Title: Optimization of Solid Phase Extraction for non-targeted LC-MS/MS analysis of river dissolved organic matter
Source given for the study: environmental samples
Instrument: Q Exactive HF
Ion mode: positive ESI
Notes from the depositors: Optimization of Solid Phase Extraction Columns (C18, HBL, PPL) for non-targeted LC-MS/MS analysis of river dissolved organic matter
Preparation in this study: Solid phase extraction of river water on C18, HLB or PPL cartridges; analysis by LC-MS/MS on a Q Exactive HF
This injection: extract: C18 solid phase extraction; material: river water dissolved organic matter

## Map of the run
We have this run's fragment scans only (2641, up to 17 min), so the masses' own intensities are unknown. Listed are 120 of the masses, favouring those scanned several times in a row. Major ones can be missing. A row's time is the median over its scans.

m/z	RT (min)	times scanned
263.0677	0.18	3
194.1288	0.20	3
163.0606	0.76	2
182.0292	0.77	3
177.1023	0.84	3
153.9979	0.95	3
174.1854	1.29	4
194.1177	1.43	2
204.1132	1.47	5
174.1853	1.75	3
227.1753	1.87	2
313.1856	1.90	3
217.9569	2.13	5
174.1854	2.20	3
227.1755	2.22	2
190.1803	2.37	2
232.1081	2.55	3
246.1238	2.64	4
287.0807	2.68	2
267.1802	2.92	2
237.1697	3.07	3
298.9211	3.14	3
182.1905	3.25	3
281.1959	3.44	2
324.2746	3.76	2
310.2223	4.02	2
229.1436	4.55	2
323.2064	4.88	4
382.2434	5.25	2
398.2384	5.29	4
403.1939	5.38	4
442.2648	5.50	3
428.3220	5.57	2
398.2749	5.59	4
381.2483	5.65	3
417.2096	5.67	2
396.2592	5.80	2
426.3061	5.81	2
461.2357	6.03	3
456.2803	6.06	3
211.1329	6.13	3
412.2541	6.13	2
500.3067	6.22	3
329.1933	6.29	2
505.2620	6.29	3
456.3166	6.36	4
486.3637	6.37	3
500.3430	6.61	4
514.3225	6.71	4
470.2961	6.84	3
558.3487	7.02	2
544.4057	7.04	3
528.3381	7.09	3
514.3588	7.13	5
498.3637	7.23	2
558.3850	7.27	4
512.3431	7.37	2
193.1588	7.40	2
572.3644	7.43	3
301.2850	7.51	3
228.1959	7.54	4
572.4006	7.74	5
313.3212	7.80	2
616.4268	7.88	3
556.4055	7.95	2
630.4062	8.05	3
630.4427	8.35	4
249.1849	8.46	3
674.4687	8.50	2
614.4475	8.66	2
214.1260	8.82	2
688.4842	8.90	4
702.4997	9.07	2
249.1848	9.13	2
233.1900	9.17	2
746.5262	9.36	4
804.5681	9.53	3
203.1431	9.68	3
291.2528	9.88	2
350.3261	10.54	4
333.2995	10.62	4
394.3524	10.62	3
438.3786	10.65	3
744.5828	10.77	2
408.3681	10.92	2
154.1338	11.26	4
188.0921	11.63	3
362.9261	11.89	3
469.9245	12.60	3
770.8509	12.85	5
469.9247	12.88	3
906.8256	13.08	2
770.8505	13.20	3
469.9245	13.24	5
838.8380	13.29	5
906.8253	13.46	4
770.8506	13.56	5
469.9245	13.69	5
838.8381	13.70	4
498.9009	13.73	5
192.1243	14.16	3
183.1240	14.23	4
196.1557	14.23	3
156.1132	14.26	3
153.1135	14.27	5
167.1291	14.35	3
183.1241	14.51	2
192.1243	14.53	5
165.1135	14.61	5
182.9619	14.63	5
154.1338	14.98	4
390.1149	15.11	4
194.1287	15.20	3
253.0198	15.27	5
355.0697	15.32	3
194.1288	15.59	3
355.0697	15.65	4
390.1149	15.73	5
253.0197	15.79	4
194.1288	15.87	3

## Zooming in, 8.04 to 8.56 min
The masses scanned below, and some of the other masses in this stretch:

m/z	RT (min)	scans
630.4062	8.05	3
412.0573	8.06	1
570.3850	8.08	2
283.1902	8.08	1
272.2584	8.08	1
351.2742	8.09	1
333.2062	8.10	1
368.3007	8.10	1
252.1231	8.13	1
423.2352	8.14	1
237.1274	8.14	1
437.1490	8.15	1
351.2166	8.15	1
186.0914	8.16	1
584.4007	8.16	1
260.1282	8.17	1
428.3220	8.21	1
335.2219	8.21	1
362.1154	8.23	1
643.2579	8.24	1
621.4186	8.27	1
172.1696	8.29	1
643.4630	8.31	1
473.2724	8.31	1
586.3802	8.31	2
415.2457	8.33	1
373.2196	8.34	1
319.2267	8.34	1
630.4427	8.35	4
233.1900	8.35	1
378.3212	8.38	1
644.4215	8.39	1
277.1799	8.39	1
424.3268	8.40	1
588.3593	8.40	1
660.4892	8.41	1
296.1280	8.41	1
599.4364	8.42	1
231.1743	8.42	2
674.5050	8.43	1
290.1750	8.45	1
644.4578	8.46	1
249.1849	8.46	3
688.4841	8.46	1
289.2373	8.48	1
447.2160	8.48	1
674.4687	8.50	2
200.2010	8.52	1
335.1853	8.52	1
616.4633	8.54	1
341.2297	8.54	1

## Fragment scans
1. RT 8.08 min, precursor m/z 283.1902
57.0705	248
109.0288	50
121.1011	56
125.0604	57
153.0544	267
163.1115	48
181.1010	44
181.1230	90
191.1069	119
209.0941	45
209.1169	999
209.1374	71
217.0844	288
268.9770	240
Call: Best ion formula, uncertain: C16H27O4+. Another ion of the same compound would help confirm this.
Assigned peaks: 57.0705 C4H9+; 109.0288 C6H5O2+; 121.1011 C9H13+; 125.0604 C7H9O2+; 153.0544 C8H9O3+; 163.1115 C11H15O+; 181.1010 C14H13+; 181.1230 C11H17O2+; 209.1169 C12H17O3+ (loss of C4H10O)

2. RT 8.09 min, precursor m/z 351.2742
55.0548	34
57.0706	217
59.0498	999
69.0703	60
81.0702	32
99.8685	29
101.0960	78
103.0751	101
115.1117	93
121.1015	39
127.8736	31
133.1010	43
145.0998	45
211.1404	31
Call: C18H39O6+; most likely C18H38O6 as [M+H]+. No structure assigned. Likely class: Organooxygen compounds.
Structure candidates for C18H38O6 [M+H]+, most likely first: CCCOCC(C)OCC(C)OCC(C)OCC(C)OCC(C)O 7%; CCCCOCCOCCOCCOCCOCCOCCCC 5%; not listed 88%
Assigned peaks: 57.0706 C4H9+; 59.0498 C3H7O+; 69.0703 C5H9+; 101.0960 C6H13O+; 103.0751 C5H11O2+; 115.1117 C7H15O+; 133.1010 C10H13+

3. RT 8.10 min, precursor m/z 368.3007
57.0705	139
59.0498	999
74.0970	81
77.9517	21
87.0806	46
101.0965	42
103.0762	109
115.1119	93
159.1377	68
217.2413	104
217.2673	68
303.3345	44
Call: Comes out with scan 2, and the two masses fit one molecule, C18H38O6, as [M+H]+ there and [M+NH4]+ here. The ion is then C18H42NO6+.
Assigned peaks: 57.0705 C4H9+; 59.0498 C3H7O+; 87.0806 C5H11O+; 101.0965 C6H13O+; 103.0762 C5H11O2+; 115.1119 C7H15O+; 159.1377 C9H19O2+

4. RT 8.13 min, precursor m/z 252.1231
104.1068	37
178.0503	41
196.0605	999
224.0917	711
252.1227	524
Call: Likely CCOC(=O)c1cc(C(=O)OCC)c(C)nc1C (C13H17NO4, [M+H]+).
Structure candidates for C13H17NO4 [M+H]+, most likely first: CCOC(=O)c1cc(C(=O)OCC)c(C)nc1C 73%; not listed 27%
Assigned peaks: 178.0503 C9H8NO3+ (loss of C4H10O); 196.0605 C9H10NO4+ (loss of C4H8); 224.0917 C11H14NO4+ (loss of C2H4); 252.1227 C13H18NO4+ precursor

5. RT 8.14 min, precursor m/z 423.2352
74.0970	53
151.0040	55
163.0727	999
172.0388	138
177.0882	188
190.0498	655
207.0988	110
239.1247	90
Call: By mass alone: 74.0970 C4H12N+.

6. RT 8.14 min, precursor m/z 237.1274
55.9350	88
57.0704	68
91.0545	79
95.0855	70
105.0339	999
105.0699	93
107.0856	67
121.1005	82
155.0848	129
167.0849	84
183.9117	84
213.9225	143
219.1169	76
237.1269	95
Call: The ion is C17H17O+.
Assigned peaks: 57.0704 C4H9+; 91.0545 C7H7+; 95.0855 C7H11+; 105.0339 C7H5O+; 105.0699 C8H9+; 107.0856 C8H11+; 121.1005 C9H13+; 155.0848 C12H11+ (loss of C5H6O); 167.0849 C13H11+ (loss of C4H6O); 219.1169 C17H15+ (loss of H2O); 237.1269 C17H17O+ precursor

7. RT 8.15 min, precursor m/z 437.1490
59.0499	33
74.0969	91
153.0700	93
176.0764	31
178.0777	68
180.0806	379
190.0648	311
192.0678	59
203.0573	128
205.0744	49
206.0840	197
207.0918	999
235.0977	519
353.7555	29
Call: [M+H]+, C22H21ClN6O2, CCCCc1nc(Cl)c(C(=O)O)n1Cc1ccc(-c2ccccc2-c2nn[nH]n2)cc1, Losartan carboxylic acid [level 2]. Compound class: Benzenoids / Benzene and substituted derivatives.
Assigned peaks: 153.0700 C12H9+; 180.0806 C13H10N+; 190.0648 C14H8N+; 203.0573 C9H7N4O2+; 205.0744 C8H14ClN2O2+; 206.0840 C14H10N2+•; 207.0918 C14H11N2+; 235.0977 C14H11N4+ (*Cc1ccc(-c2ccccc2-c2nn[nH]n2)cc1)

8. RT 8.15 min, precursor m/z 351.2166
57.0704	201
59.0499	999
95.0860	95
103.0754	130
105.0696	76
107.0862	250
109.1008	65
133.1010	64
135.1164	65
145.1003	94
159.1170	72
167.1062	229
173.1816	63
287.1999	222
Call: C20H31O5+; most likely C20H30O5 as [M+H]+. No structure assigned.
Assigned peaks: 57.0704 C4H9+; 59.0499 C3H7O+; 95.0860 C7H11+; 103.0754 C5H11O2+; 105.0696 C8H9+; 107.0862 C8H11+; 109.1008 C8H13+; 133.1010 C10H13+; 135.1164 C10H15+; 159.1170 C12H15+; 167.1062 C10H15O2+; 287.1999 C19H27O2+ (loss of CH2O2 + H2O)

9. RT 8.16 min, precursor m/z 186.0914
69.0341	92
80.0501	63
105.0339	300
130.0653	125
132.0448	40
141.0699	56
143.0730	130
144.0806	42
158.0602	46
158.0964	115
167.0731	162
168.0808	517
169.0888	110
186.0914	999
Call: The ion is C12H12NO+.
Assigned peaks: 69.0341 C4H5O+; 80.0501 C5H6N+; 105.0339 C7H5O+ (loss of C5H7N); 130.0653 C9H8N+ (loss of C3H4O); 132.0448 C8H6NO+ (loss of C4H6); 141.0699 C11H9+ (loss of CH3NO); 143.0730 C10H9N+•; 144.0806 C10H10N+ (loss of C2H2O); 158.0602 C10H8NO+ (loss of C2H4); 158.0964 C11H12N+ (loss of CO); 167.0731 C12H9N+•; 168.0808 C12H10N+ (loss of H2O); 169.0888 C12H11N+•; 186.0914 C12H12NO+ precursor

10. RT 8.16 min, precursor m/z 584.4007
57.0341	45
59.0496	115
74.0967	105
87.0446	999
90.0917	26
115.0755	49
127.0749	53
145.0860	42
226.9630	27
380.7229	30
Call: Candidate ion formulas, none certain: C28H58NO11+ 0.83. Assuming C28H58NO11+: fragment formulas: 145.0860 C7H13O3+, 127.0749 C7H11O2+, 115.0755 C6H11O2+, 87.0446 C4H7O2+, 59.0496 C3H7O+, 57.0341 C3H5O+.

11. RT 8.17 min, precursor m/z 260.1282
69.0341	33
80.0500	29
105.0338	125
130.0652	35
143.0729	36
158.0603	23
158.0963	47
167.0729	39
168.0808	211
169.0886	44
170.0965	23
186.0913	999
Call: C15H18NO3+; most likely C15H17NO3 as [M+H]+. No structure assigned.
Assigned peaks: 105.0338 C7H5O+; 158.0963 C11H12N+; 168.0808 C12H10N+ (loss of C3H8O3); 186.0913 C12H12NO+ (loss of C3H6O2)

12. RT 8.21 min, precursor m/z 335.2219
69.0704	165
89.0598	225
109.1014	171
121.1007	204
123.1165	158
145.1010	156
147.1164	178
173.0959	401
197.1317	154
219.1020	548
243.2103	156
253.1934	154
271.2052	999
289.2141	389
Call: C20H31O4+; most likely C20H30O4 as [M+H]+. No structure assigned.
Assigned peaks: 69.0704 C5H9+; 109.1014 C8H13+; 121.1007 C9H13+; 123.1165 C9H15+; 145.1010 C11H13+; 147.1164 C11H15+; 173.0959 C12H13O+; 219.1020 C13H15O3+; 243.2103 C18H27+ (loss of C2H4O4); 271.2052 C19H27O+ (loss of CH2O2 + H2O)

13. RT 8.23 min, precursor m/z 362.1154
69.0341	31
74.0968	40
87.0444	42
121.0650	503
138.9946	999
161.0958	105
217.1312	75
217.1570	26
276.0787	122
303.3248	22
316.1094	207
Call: bezafibrate, C19H20ClNO4, [M+H]+, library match (level 2). SMILES CC(C)(Oc1ccc(CCNC(=O)c2ccc(Cl)cc2)cc1)C(=O)O. Belongs to Benzenoids / Benzene and substituted derivatives.
Assigned peaks: 87.0444 C4H7O2+ (*C(C)(C)C(=O)O); 121.0650 C8H9O+; 138.9946 C7H4ClO+ (*C(=O)c1ccc(Cl)cc1); 161.0958 C11H13O+; 276.0787 C15H15ClNO2+ (*Oc1ccc(CCNC(=O)c2ccc(Cl)cc2)cc1); 316.1094 C18H19ClNO2+ (loss of CH2O2)

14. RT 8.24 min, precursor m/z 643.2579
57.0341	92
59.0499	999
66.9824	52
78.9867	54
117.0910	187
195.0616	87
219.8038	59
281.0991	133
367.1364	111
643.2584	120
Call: [M+Na]+ of C28H44O15; best candidate, uncertain: CC(O)CC(=O)OC(C)CC(=O)OC(C)CC(=O)OC(C)CC(=O)OC(C)CC(=O)OC(C)CC(=O)OC(C)CC(=O)O. Likely class: Carboxylic acids and derivatives. Another ion of the same compound would help confirm this.
Assigned peaks: 57.0341 C3H5O+; 59.0499 C3H7O+; 117.0910 C6H13O2+; 281.0991 C12H18NaO6+; 367.1364 C16H24NaO8+; 643.2584 C28H44NaO15+ precursor

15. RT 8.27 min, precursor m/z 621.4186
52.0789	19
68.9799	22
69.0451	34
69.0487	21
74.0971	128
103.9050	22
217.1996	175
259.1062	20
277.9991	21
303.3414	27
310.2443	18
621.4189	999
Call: Best ion formula, uncertain: C30H62NaO11+. Another ion of the same compound would help confirm this.

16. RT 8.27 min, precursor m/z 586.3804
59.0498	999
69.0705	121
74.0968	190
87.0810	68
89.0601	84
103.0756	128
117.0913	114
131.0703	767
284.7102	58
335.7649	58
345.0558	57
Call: C27H56NO12+; most likely C27H52O12 as [M+NH4]+. No structure assigned.
Assigned peaks: 59.0498 C3H7O+; 69.0705 C5H9+; 87.0810 C5H11O+; 89.0601 C4H9O2+; 103.0756 C5H11O2+; 117.0913 C6H13O2+; 131.0703 C6H11O3+

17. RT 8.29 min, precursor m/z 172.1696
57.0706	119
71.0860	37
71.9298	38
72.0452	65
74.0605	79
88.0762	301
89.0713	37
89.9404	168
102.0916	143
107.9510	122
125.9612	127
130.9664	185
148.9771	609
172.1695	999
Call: Best ion formula, uncertain: C10H22NO+.

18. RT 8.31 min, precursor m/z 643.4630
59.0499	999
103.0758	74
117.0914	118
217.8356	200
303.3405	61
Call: By mass alone: 117.0914 C6H13O2+, 103.0758 C5H11O2+.

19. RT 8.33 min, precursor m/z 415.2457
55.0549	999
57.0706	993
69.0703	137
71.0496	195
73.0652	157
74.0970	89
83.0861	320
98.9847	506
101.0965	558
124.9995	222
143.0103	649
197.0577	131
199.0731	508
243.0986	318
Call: C18H40O8P+; most likely C18H39O8P as [M+H]+. No structure assigned. Likely class: Organic phosphoric acids and derivatives.
Structure candidates for C18H39O8P [M+H]+, most likely first: bis(2-butoxyethyl) 2-(3-hydroxybutoxy)ethyl phosphate, CCCCOCCOP(=O)(OCCOCCCC)OCCOCCC(C)O 24%; bis(2-butoxyethyl) 2-(4-hydroxybutoxy)ethyl phosphate, CCCCOCCOP(=O)(OCCOCCCC)OCCOCCCCO 11%; bis(2-butoxyethyl) 2-(2-hydroxybutoxy)ethyl phosphate, CCCCOCCOP(=O)(OCCOCCCC)OCCOCC(O)CC (in silico) 4%; not listed 61%
Assigned peaks: 55.0549 C4H7+; 57.0706 C4H9+; 69.0703 C5H9+; 71.0496 C4H7O+; 73.0652 C4H9O+; 83.0861 C6H11+; 98.9847 H4O4P+; 101.0965 C6H13O+; 124.9995 C2H6O4P+; 143.0103 C2H8O5P+; 197.0577 C6H14O5P+; 199.0731 C6H16O5P+; 243.0986 C8H20O6P+

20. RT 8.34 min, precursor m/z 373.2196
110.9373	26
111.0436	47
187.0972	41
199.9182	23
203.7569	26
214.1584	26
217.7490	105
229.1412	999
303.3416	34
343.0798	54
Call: C17H34NaO7+; most likely C17H34O7 as [M+Na]+. No structure assigned. Another ion of the same compound would help confirm this.
Assigned peaks: 111.0436 C6H7O2+; 187.0972 C9H15O4+; 229.1412 C10H22NaO4+

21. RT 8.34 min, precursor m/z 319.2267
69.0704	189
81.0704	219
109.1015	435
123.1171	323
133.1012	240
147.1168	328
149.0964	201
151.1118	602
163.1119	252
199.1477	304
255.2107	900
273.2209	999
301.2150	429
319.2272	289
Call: The ion is C20H31O3+. Likely class: Prenol lipids.
Assigned peaks: 69.0704 C5H9+; 81.0704 C6H9+; 109.1015 C8H13+; 123.1171 C9H15+; 133.1012 C10H13+; 147.1168 C11H15+; 149.0964 C10H13O+; 151.1118 C10H15O+; 163.1119 C11H15O+; 199.1477 C15H19+; 255.2107 C19H27+ (loss of CH2O2 + H2O); 273.2209 C19H29O+ (loss of CH2O2); 319.2272 C20H31O3+ precursor

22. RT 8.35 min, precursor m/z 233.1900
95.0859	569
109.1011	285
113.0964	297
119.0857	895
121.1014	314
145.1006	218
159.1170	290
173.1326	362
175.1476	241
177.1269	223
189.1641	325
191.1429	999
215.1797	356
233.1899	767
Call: The ion is C16H25O+.
Assigned peaks: 95.0859 C7H11+; 109.1011 C8H13+; 113.0964 C7H13O+; 119.0857 C9H11+; 121.1014 C9H13+; 145.1006 C11H13+ (loss of C5H12O); 159.1170 C12H15+ (loss of C4H10O); 173.1326 C13H17+ (loss of C3H8O); 175.1476 C13H19+ (loss of C3H6O); 177.1269 C12H17O+ (loss of C4H8); 189.1641 C14H21+ (loss of C2H4O); 191.1429 C13H19O+ (loss of C3H6); 215.1797 C16H23+ (loss of H2O); 233.1899 C16H25O+ precursor

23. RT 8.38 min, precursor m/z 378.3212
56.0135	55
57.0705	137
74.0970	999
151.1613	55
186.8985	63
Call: Best ion formula, uncertain: C20H44NO5+.
Assigned peaks: 56.0135 C2H2NO+; 57.0705 C4H9+; 74.0970 C4H12N+

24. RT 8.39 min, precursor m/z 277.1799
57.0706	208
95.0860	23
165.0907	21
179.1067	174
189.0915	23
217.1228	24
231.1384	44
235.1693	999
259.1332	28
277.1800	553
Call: The ion is C17H25O3+.
Assigned peaks: 57.0706 C4H9+; 179.1067 C11H15O2+ (loss of C6H10O); 231.1384 C15H19O2+ (loss of C2H6O); 235.1693 C15H23O2+ (loss of C2H2O); 277.1800 C17H25O3+ precursor

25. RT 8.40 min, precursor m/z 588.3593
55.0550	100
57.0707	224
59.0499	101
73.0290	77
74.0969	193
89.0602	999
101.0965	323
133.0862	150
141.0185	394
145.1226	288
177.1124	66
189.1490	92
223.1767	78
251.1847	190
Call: Best ion formula, uncertain: C26H54NO13+.
Assigned peaks: 55.0550 C4H7+; 57.0707 C4H9+; 59.0499 C3H7O+; 73.0290 C3H5O2+; 74.0969 C4H12N+; 89.0602 C4H9O2+; 101.0965 C6H13O+; 133.0862 C6H13O3+; 141.0185 C6H5O4+; 145.1226 C8H17O2+; 177.1124 C8H17O4+; 189.1490 C10H21O3+; 251.1847 C12H27O5+

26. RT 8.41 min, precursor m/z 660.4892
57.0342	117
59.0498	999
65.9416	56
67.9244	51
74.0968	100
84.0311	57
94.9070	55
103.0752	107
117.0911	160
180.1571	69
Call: Best ion formula, uncertain: C32H70NO12+.
Structure candidates for C32H66O12 [M+NH4]+, most likely first: CC(O)COC(C)COC(C)COC(C)COC(C)COC(C)COC(C)COC(C)COC(C)COC(C)COCCO (in silico) 10%; CCOCC(O)COC(C)COC(C)COC(C)COC(C)COC(C)COC(C)COC(C)COC(C)COC(C)CO 8%; CC(CO)OCC(C)OCC(C)OCC(C)OCC(C)OCC(C)OCC(C)OCC(C)OCC(C)OCC(C)OCCO (in silico) 4%; not listed 78%
Assigned peaks: 57.0342 C3H5O+; 59.0498 C3H7O+; 103.0752 C5H11O2+; 117.0911 C6H13O2+

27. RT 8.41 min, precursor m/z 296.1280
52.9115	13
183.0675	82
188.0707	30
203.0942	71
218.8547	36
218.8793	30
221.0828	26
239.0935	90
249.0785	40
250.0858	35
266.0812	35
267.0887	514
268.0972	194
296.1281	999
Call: C18H18NO3+; most likely C18H17NO3 as [M+H]+. No structure assigned.
Assigned peaks: 183.0675 C12H9NO+•; 188.0707 C11H10NO2+; 203.0942 C12H13NO2+•; 239.0935 C15H13NO2+•; 250.0858 C16H12NO2+ (loss of C2H6O); 266.0812 C16H12NO3+ (loss of C2H6); 267.0887 C16H13NO3+•; 268.0972 C16H14NO3+ (loss of C2H4); 296.1281 C18H18NO3+ precursor

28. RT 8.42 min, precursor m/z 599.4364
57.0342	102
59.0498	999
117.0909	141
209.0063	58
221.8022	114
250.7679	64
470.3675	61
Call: [M+H]+ of C30H62O11; probably PPG (10), CC(O)COC(C)COC(C)COC(C)COC(C)COC(C)COC(C)COC(C)COC(C)COC(C)CO or a near isomer. Likely class: Organooxygen compounds.
Structure candidates for C30H62O11 [M+H]+, most likely first: PPG (10), CC(O)COC(C)COC(C)COC(C)COC(C)COC(C)COC(C)COC(C)COC(C)COC(C)CO 44%; CC(O)COC(C)COC(C)COC(C)COC(C)COCC(C)OCC(C)OCC(C)OCC(C)OCC(C)O 11%; not listed 45%
Assigned peaks: 57.0342 C3H5O+; 59.0498 C3H7O+; 117.0909 C6H13O2+

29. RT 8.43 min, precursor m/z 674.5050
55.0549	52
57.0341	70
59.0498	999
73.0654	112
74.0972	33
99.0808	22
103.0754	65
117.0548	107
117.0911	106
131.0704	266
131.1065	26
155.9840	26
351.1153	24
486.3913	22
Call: Likely PPG (11), CC(O)COC(C)COC(C)COC(C)COC(C)COC(C)COC(C)COC(C)COC(C)COC(C)COC(C)CO (C33H68O12, [M+NH4]+).
Structure candidates for C33H68O12 [M+NH4]+, most likely first: PPG (11), CC(O)COC(C)COC(C)COC(C)COC(C)COC(C)COC(C)COC(C)COC(C)COC(C)COC(C)CO 71%; not listed 29%
Assigned peaks: 55.0549 C4H7+; 57.0341 C3H5O+; 59.0498 C3H7O+; 73.0654 C4H9O+; 103.0754 C5H11O2+ (*C(C)OCC(C)O); 117.0548 C5H9O3+; 117.0911 C6H13O2+; 131.0704 C6H11O3+

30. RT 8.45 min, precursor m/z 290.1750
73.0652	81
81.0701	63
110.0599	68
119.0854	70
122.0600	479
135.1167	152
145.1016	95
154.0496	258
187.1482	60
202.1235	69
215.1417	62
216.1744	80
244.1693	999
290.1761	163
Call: The ion is C17H24NO3+.
Assigned peaks: 73.0652 C4H9O+; 81.0701 C6H9+; 110.0599 C6H8NO+; 119.0854 C9H11+; 122.0600 C7H8NO+; 135.1167 C10H15+; 145.1016 C11H13+; 154.0496 C7H8NO3+; 187.1482 C14H19+; 202.1235 C13H16NO+ (loss of C4H8O2); 216.1744 C15H22N+ (loss of C2H2O3); 244.1693 C16H22NO+ (loss of CH2O2); 290.1761 C17H24NO3+ precursor

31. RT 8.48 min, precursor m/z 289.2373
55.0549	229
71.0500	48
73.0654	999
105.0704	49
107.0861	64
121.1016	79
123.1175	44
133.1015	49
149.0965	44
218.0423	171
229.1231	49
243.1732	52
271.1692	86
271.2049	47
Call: The ion is C16H33O4+.
Structure candidates for C16H32O4 [M+H]+, most likely first: 4-hydroxybutyl 12-hydroxydodecanoate, O=C(CCCCCCCCCCCO)OCCCCO 25%; not listed 75%
Assigned peaks: 55.0549 C4H7+; 71.0500 C4H7O+; 73.0654 C4H9O+; 105.0704 C8H9+; 107.0861 C8H11+; 121.1016 C9H13+; 123.1175 C9H15+; 133.1015 C10H13+; 149.0965 C10H13O+

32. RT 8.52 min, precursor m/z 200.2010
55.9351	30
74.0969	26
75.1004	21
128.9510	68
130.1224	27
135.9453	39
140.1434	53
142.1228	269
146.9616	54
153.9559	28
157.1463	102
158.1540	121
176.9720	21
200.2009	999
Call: C12H26NO+; most likely C12H25NO as [M+H]+. No structure assigned.
Assigned peaks: 74.0969 C4H12N+; 130.1224 C7H16NO+ (loss of C5H10); 140.1434 C9H18N+ (loss of C3H8O); 142.1228 C8H16NO+ (loss of C4H10); 158.1540 C9H20NO+ (loss of C3H6); 200.2009 C12H26NO+ precursor

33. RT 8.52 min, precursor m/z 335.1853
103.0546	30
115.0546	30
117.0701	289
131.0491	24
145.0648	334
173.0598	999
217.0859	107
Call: C19H27O5+; most likely C19H26O5 as [M+H]+. No structure assigned.
Assigned peaks: 117.0701 C9H9+; 145.0648 C10H9O+; 173.0598 C11H9O2+; 217.0859 C13H13O3+

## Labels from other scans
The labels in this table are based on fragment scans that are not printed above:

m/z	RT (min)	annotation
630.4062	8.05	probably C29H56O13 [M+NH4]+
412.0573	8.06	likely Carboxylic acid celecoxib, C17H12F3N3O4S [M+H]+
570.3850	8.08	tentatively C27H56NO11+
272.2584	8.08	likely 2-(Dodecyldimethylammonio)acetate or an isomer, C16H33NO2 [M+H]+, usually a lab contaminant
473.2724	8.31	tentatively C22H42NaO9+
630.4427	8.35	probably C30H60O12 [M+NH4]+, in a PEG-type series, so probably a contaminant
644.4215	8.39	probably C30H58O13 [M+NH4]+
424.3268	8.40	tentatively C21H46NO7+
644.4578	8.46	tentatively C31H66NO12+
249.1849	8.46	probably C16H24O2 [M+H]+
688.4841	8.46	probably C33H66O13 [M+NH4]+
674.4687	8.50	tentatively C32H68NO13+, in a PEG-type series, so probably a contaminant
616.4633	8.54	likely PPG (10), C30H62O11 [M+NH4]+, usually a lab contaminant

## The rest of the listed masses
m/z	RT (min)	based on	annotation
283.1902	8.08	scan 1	tentatively C16H27O4+
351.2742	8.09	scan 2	probably C18H38O6 [M+H]+
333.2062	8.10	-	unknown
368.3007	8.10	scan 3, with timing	probably [M+NH4]+ of the molecule that gives 351.2742 (C18H38O6)
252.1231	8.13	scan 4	likely CCOC(=O)c1cc(C(=O)OCC)c(C)nc1C, C13H17NO4 [M+H]+
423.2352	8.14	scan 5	unknown
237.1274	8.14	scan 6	C17H17O+
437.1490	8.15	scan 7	putatively Losartan carboxylic acid, C22H21ClN6O2 [M+H]+
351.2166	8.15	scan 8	probably C20H30O5 [M+H]+
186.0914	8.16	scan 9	C12H12NO+
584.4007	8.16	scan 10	unknown
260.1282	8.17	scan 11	probably C15H17NO3 [M+H]+
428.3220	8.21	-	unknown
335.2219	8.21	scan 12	probably C20H30O4 [M+H]+
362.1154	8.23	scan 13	putatively bezafibrate, C19H20ClNO4 [M+H]+
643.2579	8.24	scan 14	tentatively CC(O)CC(=O)OC(C)CC(=O)OC(C)CC(=O)OC(C)CC(=O)OC(C)CC(=O)OC(C)CC(=O)OC(C)CC(=O)O, C28H44O15 [M+Na]+, usually a lab contaminant
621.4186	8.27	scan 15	tentatively C30H62NaO11+
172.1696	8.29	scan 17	tentatively C10H22NO+
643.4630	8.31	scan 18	unknown
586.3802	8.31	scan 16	probably C27H52O12 [M+NH4]+
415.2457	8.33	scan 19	probably C18H39O8P [M+H]+
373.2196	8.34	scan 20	probably C17H34O7 [M+Na]+
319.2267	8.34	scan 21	C20H31O3+
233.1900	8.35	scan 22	C16H25O+
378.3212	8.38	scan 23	tentatively C20H44NO5+
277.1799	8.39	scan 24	C17H25O3+
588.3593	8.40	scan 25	tentatively C26H54NO13+
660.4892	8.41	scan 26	tentatively C32H70NO12+
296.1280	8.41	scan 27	probably C18H17NO3 [M+H]+
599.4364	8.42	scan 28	likely PPG (10) or an isomer, C30H62O11 [M+H]+, usually a lab contaminant
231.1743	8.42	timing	probably [M+H-H2O]+ of the molecule that gives 249.1849 (C16H24O2)
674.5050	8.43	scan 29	likely PPG (11), C33H68O12 [M+NH4]+, usually a lab contaminant
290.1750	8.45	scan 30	C17H24NO3+
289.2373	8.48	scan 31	C16H33O4+
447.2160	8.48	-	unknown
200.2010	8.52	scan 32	probably C12H25NO [M+H]+
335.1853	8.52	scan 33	probably C19H26O5 [M+H]+
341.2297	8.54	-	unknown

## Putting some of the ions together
- At 8.09 min, 2 masses probably come from one molecule, C18H38O6: 351.2742 [M+H]+ and 368.3007 [M+NH4]+.
- At 8.46 min, 2 masses probably come from one molecule, C16H24O2: 249.1849 [M+H]+ and 231.1743 [M+H-H2O]+.